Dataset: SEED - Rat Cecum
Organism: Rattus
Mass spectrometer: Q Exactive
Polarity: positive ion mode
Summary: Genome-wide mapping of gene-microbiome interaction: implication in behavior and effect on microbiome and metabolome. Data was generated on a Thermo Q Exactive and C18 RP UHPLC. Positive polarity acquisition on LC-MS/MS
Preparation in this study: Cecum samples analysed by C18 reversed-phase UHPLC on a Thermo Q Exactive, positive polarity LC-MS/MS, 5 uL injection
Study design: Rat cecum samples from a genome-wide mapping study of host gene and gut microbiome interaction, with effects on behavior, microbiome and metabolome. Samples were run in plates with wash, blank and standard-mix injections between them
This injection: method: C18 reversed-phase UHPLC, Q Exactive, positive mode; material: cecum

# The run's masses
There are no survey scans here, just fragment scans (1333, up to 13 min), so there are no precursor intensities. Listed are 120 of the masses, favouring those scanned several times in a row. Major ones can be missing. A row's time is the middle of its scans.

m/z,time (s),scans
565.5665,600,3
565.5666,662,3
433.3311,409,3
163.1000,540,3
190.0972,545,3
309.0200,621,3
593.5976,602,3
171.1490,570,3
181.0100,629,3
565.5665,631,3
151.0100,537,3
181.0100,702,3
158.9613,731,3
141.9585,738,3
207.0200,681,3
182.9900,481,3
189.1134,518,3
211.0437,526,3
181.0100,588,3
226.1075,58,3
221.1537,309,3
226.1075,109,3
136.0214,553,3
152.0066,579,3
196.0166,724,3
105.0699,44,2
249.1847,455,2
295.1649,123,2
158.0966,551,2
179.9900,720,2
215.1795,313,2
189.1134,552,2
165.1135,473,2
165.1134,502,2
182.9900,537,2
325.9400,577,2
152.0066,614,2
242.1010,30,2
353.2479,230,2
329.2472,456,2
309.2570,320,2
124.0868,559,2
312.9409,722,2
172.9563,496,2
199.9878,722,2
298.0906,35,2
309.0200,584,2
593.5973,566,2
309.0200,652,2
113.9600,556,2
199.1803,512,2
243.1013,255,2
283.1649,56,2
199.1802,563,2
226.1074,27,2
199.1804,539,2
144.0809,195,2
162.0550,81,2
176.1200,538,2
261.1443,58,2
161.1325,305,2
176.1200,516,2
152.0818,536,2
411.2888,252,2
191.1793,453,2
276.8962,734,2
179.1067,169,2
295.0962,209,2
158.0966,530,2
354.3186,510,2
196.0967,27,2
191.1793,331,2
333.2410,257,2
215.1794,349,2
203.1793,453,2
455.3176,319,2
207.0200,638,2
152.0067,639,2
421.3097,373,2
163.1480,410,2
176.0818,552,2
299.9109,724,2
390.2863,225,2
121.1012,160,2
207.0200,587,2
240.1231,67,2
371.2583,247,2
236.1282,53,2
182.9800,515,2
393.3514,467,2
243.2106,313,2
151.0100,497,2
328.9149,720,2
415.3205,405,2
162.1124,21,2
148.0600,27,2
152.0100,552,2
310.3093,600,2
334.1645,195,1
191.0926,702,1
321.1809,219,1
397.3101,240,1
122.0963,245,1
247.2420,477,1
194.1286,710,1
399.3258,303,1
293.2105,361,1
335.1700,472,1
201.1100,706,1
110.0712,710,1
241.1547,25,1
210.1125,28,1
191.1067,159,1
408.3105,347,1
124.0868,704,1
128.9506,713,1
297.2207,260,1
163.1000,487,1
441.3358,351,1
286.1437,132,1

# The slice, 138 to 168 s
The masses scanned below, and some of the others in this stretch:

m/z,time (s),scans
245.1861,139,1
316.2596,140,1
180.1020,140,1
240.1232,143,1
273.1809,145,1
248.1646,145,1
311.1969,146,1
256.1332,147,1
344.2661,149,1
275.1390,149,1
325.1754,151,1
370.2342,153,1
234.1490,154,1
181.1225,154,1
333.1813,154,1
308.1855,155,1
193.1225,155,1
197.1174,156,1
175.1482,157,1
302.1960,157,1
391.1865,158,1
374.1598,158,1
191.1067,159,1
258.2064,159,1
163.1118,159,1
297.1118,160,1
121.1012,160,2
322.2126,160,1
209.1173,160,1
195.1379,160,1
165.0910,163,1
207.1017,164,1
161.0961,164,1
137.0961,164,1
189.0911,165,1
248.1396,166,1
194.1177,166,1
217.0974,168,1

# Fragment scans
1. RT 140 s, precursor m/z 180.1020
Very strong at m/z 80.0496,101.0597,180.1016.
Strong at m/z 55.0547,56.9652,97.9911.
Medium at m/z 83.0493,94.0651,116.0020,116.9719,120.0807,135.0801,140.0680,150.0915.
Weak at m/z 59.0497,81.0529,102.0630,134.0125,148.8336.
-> Ion formula C10H14NO2+; adduct and structure open.
Chance of each structure for C10H14NO2 [M]+: carboxybutylpyridinium, O=C(O)CCCC[n+]1ccccc1 (29%) | none of these (71%)
Assigned peaks: 180.1016 precursor | 150.0915 C9H12NO+ (CH2O lost) | 135.0801 C9H11O+ (CH3NO lost) | 120.0807 C8H10N+ (C2H4O2 lost) | 101.0597 C5H9O2+ (C5H5N lost) | 94.0651 C6H8N+ (C4H6O2 lost) | 83.0493 C5H7O+ (C5H7NO lost) | 80.0496 C5H6N+ | 55.0547 C4H7+

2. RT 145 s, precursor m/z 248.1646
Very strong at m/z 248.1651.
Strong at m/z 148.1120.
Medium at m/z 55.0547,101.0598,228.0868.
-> Ion formula C15H22NO2+; adduct and structure open.
Assigned peaks: 248.1651 precursor | 148.1120 C10H14N+ | 101.0598 C5H9O2+ | 55.0547 C4H7+

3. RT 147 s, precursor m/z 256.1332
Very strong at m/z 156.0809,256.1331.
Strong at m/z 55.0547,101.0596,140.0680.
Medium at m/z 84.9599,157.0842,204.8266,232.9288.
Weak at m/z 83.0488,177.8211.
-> Ion C16H18NO2+, likely [M]+ of C16H18NO2; structure open.
Chance of each structure for C16H18NO2 [M]+: O=C(O)CCCC[n+]1ccc(-c2ccccc2)cc1 (in silico) (18%) | O=C(O)CCCC[n+]1cccc(-c2ccccc2)c1 (in silico) (3%) | none of these (79%)
Assigned peaks: 256.1331 precursor | 156.0809 C11H10N+ | 101.0596 C5H9O2+ | 83.0488 C5H7O+ | 55.0547 C4H7+

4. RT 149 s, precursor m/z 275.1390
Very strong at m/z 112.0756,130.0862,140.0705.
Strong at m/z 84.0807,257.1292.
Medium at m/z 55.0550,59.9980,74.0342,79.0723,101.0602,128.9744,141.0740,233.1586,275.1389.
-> Ion C15H19N2O3+, likely [M+H]+ of C15H18N2O3; structure open.
Chance of each structure for C15H18N2O3 [M+H]+: O=C(O)CCCCNCC(=O)c1c[nH]c2ccccc12 (in silico) (10%) | none of these (90%)
Assigned peaks: 275.1389 precursor | 257.1292 C15H17N2O2+ (H2O lost) | 140.0705 C7H10NO2+ | 130.0862 C6H12NO2+ | 112.0756 C6H10NO+ | 101.0602 C5H9O2+ | 84.0807 C5H10N+ | 55.0550 C4H7+

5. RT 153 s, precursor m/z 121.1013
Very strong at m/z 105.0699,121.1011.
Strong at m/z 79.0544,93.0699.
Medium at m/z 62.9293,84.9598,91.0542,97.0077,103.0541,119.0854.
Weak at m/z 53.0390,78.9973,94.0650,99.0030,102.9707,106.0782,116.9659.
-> Ion formula C9H13+; adduct and structure open.
Assigned peaks: 121.1011 precursor | 105.0699 C8H9+ (CH4 lost) | 93.0699 C7H9+ (C2H4 lost) | 91.0542 C7H7+ (C2H6 lost) | 79.0544 C6H7+ (C3H6 lost) | 53.0390 C4H5+ (C5H8 lost)

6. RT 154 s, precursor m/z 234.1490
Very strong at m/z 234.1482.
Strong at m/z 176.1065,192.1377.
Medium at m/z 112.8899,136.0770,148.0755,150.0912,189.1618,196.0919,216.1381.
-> Best ion formula, uncertain: C14H20NO2+.
Assigned peaks: 234.1482 precursor | 216.1381 C14H18NO+ (H2O lost) | 192.1377 C12H18NO+ (C2H2O lost) | 176.1065 C11H14NO+ (C3H6O lost) | 150.0912 C9H12NO+ (C5H8O lost) | 148.0755 C9H10NO+ (C5H10O lost)

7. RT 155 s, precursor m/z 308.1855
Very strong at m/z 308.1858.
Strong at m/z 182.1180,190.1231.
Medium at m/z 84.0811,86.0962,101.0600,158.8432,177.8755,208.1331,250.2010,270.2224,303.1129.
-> Ion formula C17H26NO4+; adduct and structure open.
Assigned peaks: 308.1858 precursor | 208.1331 C12H18NO2+ | 190.1231 C12H16NO+ | 182.1180 C10H16NO2+ | 101.0600 C5H9O2+ | 86.0962 C5H12N+ | 84.0811 C5H10N+

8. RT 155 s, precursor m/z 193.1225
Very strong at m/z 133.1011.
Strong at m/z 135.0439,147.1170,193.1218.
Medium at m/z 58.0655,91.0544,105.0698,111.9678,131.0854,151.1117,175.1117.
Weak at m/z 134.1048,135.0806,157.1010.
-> Ion formula C12H17O2+; adduct and structure open.
Assigned peaks: 193.1218 precursor | 175.1117 C12H15O+ (H2O lost) | 151.1117 C10H15O+ (C2H2O lost) | 147.1170 C11H15+ (CH2O2 lost) | 135.0439 C8H7O2+ (C4H10 lost) | 133.1011 C10H13+ (C2H4O2 lost) | 131.0854 C10H11+ (C2H6O2 lost) | 105.0698 C8H9+ (C4H8O2 lost) | 91.0544 C7H7+

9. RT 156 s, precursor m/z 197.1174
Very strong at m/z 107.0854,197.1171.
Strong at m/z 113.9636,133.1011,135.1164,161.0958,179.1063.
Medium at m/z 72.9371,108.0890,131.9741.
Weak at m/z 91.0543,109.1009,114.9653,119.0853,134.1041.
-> Level 3: C11H16O3 | [M+H]+ | Loliolide or isomer | CC1(C)CC(O)CC2(C)OC(=O)C=C12.
Assigned peaks: 197.1171 precursor | 179.1063 C11H15O2+ (H2O lost) | 161.0958 C11H13O+ (2 H2O lost) | 135.1164 C10H15+ (CH2O3 lost) | 133.1011 C10H13+ (CH2O2 + H2O lost) | 119.0853 C9H11+ (C2H6O3 lost) | 109.1009 C8H13+ (C3H4O3 lost) | 107.0854 C8H11+ (C3H6O3 lost) | 91.0543 C7H7+

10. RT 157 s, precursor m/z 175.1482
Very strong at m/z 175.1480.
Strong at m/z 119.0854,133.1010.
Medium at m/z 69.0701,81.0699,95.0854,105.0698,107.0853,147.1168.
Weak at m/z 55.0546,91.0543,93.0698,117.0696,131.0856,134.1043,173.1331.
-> Ion formula C13H19+; adduct and structure open.
Chance of each structure for C13H20O [M+H-H2O]+: 2,5,5-trimethyl-1,3,6,7-tetrahydronaphthalen-2-ol, CC1(O)CC=C2C(=CCCC2(C)C)C1 (12%) | CC1=CC2=CC(O)CC(C)(C)C2CC1 (in silico) (3%) | none of these (85%)
Assigned peaks: 175.1480 precursor | 147.1168 C11H15+ (C2H4 lost) | 133.1010 C10H13+ (C3H6 lost) | 119.0854 C9H11+ (C4H8 lost) | 107.0853 C8H11+ (C5H8 lost) | 105.0698 C8H9+ (C5H10 lost) | 95.0854 C7H11+ (C6H8 lost) | 93.0698 C7H9+ (C6H10 lost) | 91.0543 C7H7+ (C6H12 lost) | 81.0699 C6H9+ (C7H10 lost) | 69.0701 C5H9+

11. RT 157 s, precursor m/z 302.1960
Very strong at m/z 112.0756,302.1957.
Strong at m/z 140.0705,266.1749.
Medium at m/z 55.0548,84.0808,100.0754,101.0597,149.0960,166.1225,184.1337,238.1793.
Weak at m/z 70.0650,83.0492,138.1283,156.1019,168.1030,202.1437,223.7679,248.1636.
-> Ion C15H28NO5+, likely [M+H]+ of C15H27NO5; structure open.
Assigned peaks: 302.1957 precursor | 266.1749 C15H24NO3+ (2 H2O lost) | 238.1793 C14H24NO2+ (CH2O2 + H2O lost) | 202.1437 C10H20NO3+ | 184.1337 C10H18NO2+ | 166.1225 C10H16NO+ | 149.0960 C10H13O+ | 140.0705 C7H10NO2+ | 112.0756 C6H10NO+ | 101.0597 C5H9O2+ | 100.0754 C5H10NO+ | 84.0808 C5H10N+ | 83.0492 C5H7O+ | 55.0548 C4H7+

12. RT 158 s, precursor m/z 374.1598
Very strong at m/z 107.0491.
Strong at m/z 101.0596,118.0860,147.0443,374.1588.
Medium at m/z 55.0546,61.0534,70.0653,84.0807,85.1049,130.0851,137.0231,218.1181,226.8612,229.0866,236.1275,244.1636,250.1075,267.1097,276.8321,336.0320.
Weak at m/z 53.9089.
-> Best ion formula, uncertain: C20H24NO6+.
Chance of each structure for C20H23NO6 [M+H]+: O=C(O)CCCCNC(Cc1ccc(O)cc1)C(=O)c1ccc(O)cc1O (in silico) (12%) | none of these (88%)
Assigned peaks: 374.1588 precursor | 250.1075 C13H16NO4+ | 236.1275 C13H18NO3+ | 229.0866 C14H13O3+ | 218.1181 C13H16NO2+ | 147.0443 C9H7O2+ | 137.0231 C7H5O3+ | 118.0860 C5H12NO2+ | 107.0491 C7H7O+ | 101.0596 C5H9O2+ | 84.0807 C5H10N+ | 70.0653 C4H8N+ | 55.0546 C4H7+

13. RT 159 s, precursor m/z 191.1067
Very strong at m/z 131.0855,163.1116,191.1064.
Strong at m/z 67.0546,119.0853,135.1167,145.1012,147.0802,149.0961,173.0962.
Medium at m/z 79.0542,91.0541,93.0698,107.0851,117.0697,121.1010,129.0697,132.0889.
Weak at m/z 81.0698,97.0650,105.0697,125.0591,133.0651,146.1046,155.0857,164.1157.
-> Ion formula C12H15O2+; adduct and structure open.
Assigned peaks: 191.1064 precursor | 173.0962 C12H13O+ (H2O lost) | 163.1116 C11H15O+ (CO lost) | 149.0961 C10H13O+ (C2H2O lost) | 147.0802 C10H11O+ (C2H4O lost) | 145.1012 C11H13+ (CH2O2 lost) | 135.1167 C10H15+ (C2O2 lost) | 131.0855 C10H11+ (C2H4O2 lost) | 129.0697 C10H9+ (C2H6O2 lost) | 121.1010 C9H13+ (C3H2O2 lost) | 119.0853 C9H11+ (C3H4O2 lost) | 117.0697 C9H9+ (C3H6O2 lost) | 107.0851 C8H11+ (C4H4O2 lost) | 93.0698 C7H9+ (C5H6O2 lost) | 91.0541 C7H7+ | 79.0542 C6H7+ | 67.0546 C5H7+

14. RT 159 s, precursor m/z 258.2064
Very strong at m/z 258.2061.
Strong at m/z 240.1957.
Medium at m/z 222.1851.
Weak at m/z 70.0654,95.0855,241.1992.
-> Ion C14H28NO3+, likely [M+H]+ of C14H27NO3; structure open.
Chance of each structure for C14H27NO3 [M+H]+: CC1NC(CCCCCCCC(=O)O)CCC1O (21%) | none of these (79%)
Assigned peaks: 258.2061 precursor | 240.1957 C14H26NO2+ (H2O lost) | 222.1851 C14H24NO+ (2 H2O lost) | 95.0855 C7H11+ | 70.0654 C4H8N+

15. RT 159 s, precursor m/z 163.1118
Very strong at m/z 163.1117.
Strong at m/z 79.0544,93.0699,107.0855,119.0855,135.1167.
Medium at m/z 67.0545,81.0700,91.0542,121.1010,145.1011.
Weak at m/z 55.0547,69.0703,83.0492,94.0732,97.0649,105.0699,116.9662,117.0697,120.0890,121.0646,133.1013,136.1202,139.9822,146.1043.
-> Ion formula C11H15O+; adduct and structure open.
Assigned peaks: 163.1117 precursor | 145.1011 C11H13+ (H2O lost) | 135.1167 C10H15+ (CO lost) | 121.1010 C9H13+ (C2H2O lost) | 119.0855 C9H11+ (C2H4O lost) | 117.0697 C9H9+ (C2H6O lost) | 107.0855 C8H11+ (C3H4O lost) | 105.0699 C8H9+ (C3H6O lost) | 97.0649 C6H9O+ (C5H6 lost) | 93.0699 C7H9+ (C4H6O lost) | 91.0542 C7H7+ (C4H8O lost) | 81.0700 C6H9+ (C5H6O lost) | 79.0544 C6H7+ (C5H8O lost) | 67.0545 C5H7+ (C6H8O lost)

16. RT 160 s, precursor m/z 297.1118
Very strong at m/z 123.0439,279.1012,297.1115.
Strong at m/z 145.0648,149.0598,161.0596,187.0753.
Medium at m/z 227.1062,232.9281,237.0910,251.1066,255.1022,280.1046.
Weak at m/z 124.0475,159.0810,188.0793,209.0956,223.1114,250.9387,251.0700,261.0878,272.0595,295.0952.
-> Ion formula C18H17O4+; adduct and structure open.
Assigned peaks: 297.1115 precursor | 279.1012 C18H15O3+ (H2O lost) | 255.1022 C16H15O3+ (C2H2O lost) | 251.1066 C17H15O2+ (CH2O2 lost) | 237.0910 C16H13O2+ (C2H4O2 lost) | 227.1062 C15H15O2+ (C3H2O2 lost) | 209.0956 C15H13O+ (C3H4O3 lost) | 187.0753 C12H11O2+ | 161.0596 C10H9O2+ | 149.0598 C9H9O2+ | 145.0648 C10H9O+ | 123.0439 C7H7O2+

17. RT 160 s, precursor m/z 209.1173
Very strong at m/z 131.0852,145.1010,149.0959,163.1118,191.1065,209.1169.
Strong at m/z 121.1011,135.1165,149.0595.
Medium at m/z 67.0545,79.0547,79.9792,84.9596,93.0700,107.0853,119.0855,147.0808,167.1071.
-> Tentatively 12-hydroxyjasmonic acid, O=C(O)CC1CCC(=O)C1CC=CCCO or a related isomer (C12H18O4, [M+H-H2O]+).
Chance of each structure for C12H18O4 [M+H-H2O]+: 12-hydroxyjasmonic acid, O=C(O)CC1CCC(=O)C1CC=CCCO (22%) | 4'-hydroxyjasmonic acid, CC(O)C=CCC1C(=O)CCC1CC(=O)O (6%) | none of these (72%)
Assigned peaks: 209.1169 precursor | 191.1065 C12H15O2+ (H2O lost) | 167.1071 C10H15O2+ (C2H2O lost) | 163.1118 C11H15O+ (CH2O2 lost) | 149.0959 C10H13O+ (C2H4O2 lost) | 149.0595 C9H9O2+ (C3H8O lost) | 147.0808 C10H11O+ (C2H6O2 lost) | 145.1010 C11H13+ (CH2O2 + H2O lost) | 135.1165 C10H15+ (C2H2O3 lost) | 131.0852 C10H11+ (C2H6O3 lost) | 121.1011 C9H13+ (C3H4O3 lost) | 119.0855 C9H11+ (C3H6O3 lost) | 107.0853 C8H11+ | 93.0700 C7H9+ | 79.0547 C6H7+ | 67.0545 C5H7+

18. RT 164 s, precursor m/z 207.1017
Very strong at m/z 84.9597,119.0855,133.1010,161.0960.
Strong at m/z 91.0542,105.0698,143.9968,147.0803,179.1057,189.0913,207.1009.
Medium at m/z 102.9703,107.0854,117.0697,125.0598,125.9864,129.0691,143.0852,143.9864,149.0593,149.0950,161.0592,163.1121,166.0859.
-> Ion formula C12H15O3+; adduct and structure open.
Chance of each structure for C12H14O3 [M+H]+: 4-methyl-2-oxatricyclo[6.3.1.04,12]dodec-7-ene-3,9-dione, CC12CCC=C3C(=O)CCC(OC1=O)C32 (8%) | 3a,4,5,6,9,10-hexahydro-1H-benzo[d][1]benzofuran-2,8-dione, O=C1C=C2CCCC3OC(=O)CC23CC1 (8%) | CC12CCC(=O)C1C1(C=CC(=O)O1)CC2 (6%) | none of these (78%)
Assigned peaks: 207.1009 precursor | 189.0913 C12H13O2+ (H2O lost) | 179.1057 C11H15O2+ (CO lost) | 163.1121 C11H15O+ (CO2 lost) | 161.0960 C11H13O+ (CH2O2 lost) | 161.0592 C10H9O2+ (C2H6O lost) | 149.0593 C9H9O2+ (C3H6O lost) | 147.0803 C10H11O+ (C2H4O2 lost) | 143.0852 C11H11+ (CH2O2 + H2O lost) | 133.1010 C10H13+ (C2H2O3 lost) | 129.0691 C10H9+ (C2H6O3 lost) | 125.0598 C7H9O2+ (C5H6O lost) | 119.0855 C9H11+ (C3H4O3 lost) | 117.0697 C9H9+ (C3H6O3 lost) | 107.0854 C8H11+ | 105.0698 C8H9+ | 91.0542 C7H7+

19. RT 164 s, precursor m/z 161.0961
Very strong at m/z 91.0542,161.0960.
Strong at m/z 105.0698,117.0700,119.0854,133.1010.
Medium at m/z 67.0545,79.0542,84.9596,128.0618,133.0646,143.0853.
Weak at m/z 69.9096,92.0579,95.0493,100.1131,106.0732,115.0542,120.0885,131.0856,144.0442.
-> Ion formula C11H13O+; adduct and structure open.
Assigned peaks: 161.0960 precursor | 143.0853 C11H11+ (H2O lost) | 133.1010 C10H13+ (CO lost) | 133.0646 C9H9O+ (C2H4 lost) | 131.0856 C10H11+ (CH2O lost) | 128.0618 C10H8+• | 119.0854 C9H11+ (C2H2O lost) | 117.0700 C9H9+ (C2H4O lost) | 105.0698 C8H9+ (C3H4O lost) | 91.0542 C7H7+ (C4H6O lost) | 79.0542 C6H7+ (C5H6O lost) | 67.0545 C5H7+ (C6H6O lost)

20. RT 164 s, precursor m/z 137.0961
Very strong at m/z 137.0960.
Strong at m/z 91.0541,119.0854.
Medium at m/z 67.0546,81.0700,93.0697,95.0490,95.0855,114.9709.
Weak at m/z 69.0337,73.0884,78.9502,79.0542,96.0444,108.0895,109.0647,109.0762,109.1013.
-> Ion formula C9H13O+; adduct and structure open.
Assigned peaks: 137.0960 precursor | 119.0854 C9H11+ (H2O lost) | 109.1013 C8H13+ (CO lost) | 109.0647 C7H9O+ (C2H4 lost) | 95.0855 C7H11+ (C2H2O lost) | 95.0490 C6H7O+ (C3H6 lost) | 93.0697 C7H9+ (C2H4O lost) | 91.0541 C7H7+ (C2H6O lost) | 81.0700 C6H9+ (C3H4O lost) | 79.0542 C6H7+ (C3H6O lost) | 69.0337 C4H5O+ (C5H8 lost) | 67.0546 C5H7+ (C4H6O lost)

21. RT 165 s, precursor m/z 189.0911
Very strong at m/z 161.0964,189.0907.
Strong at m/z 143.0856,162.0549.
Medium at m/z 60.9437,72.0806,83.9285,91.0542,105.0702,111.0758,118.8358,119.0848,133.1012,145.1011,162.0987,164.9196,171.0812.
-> Ion formula C12H13O2+; adduct and structure open.
Chance of each structure for C12H14O3 [M+H-H2O]+: 7-(5-oxocyclopenten-1-yl)hept-5-ynoic acid, O=C(O)CCCC#CCC1=CCCC1=O (7%) | 9-butylidene-8,10-dioxatricyclo[4.3.1.01,6]dec-4-en-7-one, CCCC=C1OC(=O)C23C=CCCC12O3 (3%) | none of these (90%)
Assigned peaks: 189.0907 precursor | 171.0812 C12H11O+ (H2O lost) | 161.0964 C11H13O+ (CO lost) | 145.1011 C11H13+ (CO2 lost) | 143.0856 C11H11+ (CH2O2 lost) | 133.1012 C10H13+ (C2O2 lost) | 119.0848 C9H11+ (C3H2O2 lost) | 105.0702 C8H9+ (C4H4O2 lost) | 91.0542 C7H7+ (C5H6O2 lost)

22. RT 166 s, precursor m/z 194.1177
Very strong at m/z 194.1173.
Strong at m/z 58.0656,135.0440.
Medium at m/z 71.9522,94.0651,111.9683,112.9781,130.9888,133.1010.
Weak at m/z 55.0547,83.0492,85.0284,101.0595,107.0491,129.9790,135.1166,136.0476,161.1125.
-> Ion formula C11H16NO2+; adduct and structure open.
Chance of each structure for C11H16NO2 [M]+: (4-carboxyphenyl)methyl-trimethylazanium, C[N+](C)(C)Cc1ccc(C(=O)O)cc1 (18%) | (3-carboxyphenyl)methyl-trimethylazanium, C[N+](C)(C)Cc1cccc(C(=O)O)c1 (4%) | none of these (78%)
Assigned peaks: 194.1173 precursor | 135.0440 C8H7O2+ (C3H9N lost) | 133.1010 C10H13+ (CH3NO2 lost) | 107.0491 C7H7O+ (C4H9NO lost) | 94.0651 C6H8N+ | 58.0656 C3H8N+

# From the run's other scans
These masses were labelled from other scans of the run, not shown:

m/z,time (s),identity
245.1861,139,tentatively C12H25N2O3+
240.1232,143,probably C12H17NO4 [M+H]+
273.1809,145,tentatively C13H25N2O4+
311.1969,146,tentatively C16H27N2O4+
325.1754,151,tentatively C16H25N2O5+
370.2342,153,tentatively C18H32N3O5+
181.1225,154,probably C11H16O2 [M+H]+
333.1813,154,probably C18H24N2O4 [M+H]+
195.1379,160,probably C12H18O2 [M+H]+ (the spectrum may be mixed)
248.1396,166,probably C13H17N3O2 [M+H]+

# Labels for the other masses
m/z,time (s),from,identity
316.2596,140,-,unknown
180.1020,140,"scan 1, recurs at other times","C10H14NO2+ (perhaps background, or a peak's tail)"
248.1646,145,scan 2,C15H22NO2+
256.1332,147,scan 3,probably C16H18NO2 [M]+
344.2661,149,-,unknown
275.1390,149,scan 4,probably C15H18N2O3 [M+H]+
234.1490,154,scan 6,tentatively C14H20NO2+
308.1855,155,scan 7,C17H26NO4+
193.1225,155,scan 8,C12H17O2+
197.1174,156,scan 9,"tentatively Loliolide or an isomer, C11H16O3 [M+H]+"
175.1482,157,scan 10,C13H19+
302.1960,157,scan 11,probably C15H27NO5 [M+H]+
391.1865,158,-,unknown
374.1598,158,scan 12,tentatively C20H24NO6+
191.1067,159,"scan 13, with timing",probably [M+H-2H2O]+ of the molecule that gives 209.1173 (tentatively 12-hydroxyjasmonic acid or an isomer)
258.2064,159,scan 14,probably C14H27NO3 [M+H]+
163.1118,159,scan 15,C11H15O+
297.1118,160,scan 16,C18H17O4+
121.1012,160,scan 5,C9H13+
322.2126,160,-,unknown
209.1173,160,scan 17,"tentatively 12-hydroxyjasmonic acid or an isomer, C12H18O4 [M+H-H2O]+"
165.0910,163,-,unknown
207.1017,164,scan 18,C12H15O3+
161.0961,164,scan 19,C11H13O+
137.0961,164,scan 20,C9H13O+
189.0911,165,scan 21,C12H13O2+
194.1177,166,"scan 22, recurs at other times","C11H16NO2+ (perhaps background, or a peak's tail)"
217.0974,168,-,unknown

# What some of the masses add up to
- At 160 s, 2 masses probably come from one molecule, tentatively 12-hydroxyjasmonic acid or an isomer (C12H18O4): 209.1173 [M+H-H2O]+ and 191.1067 [M+H-2H2O]+.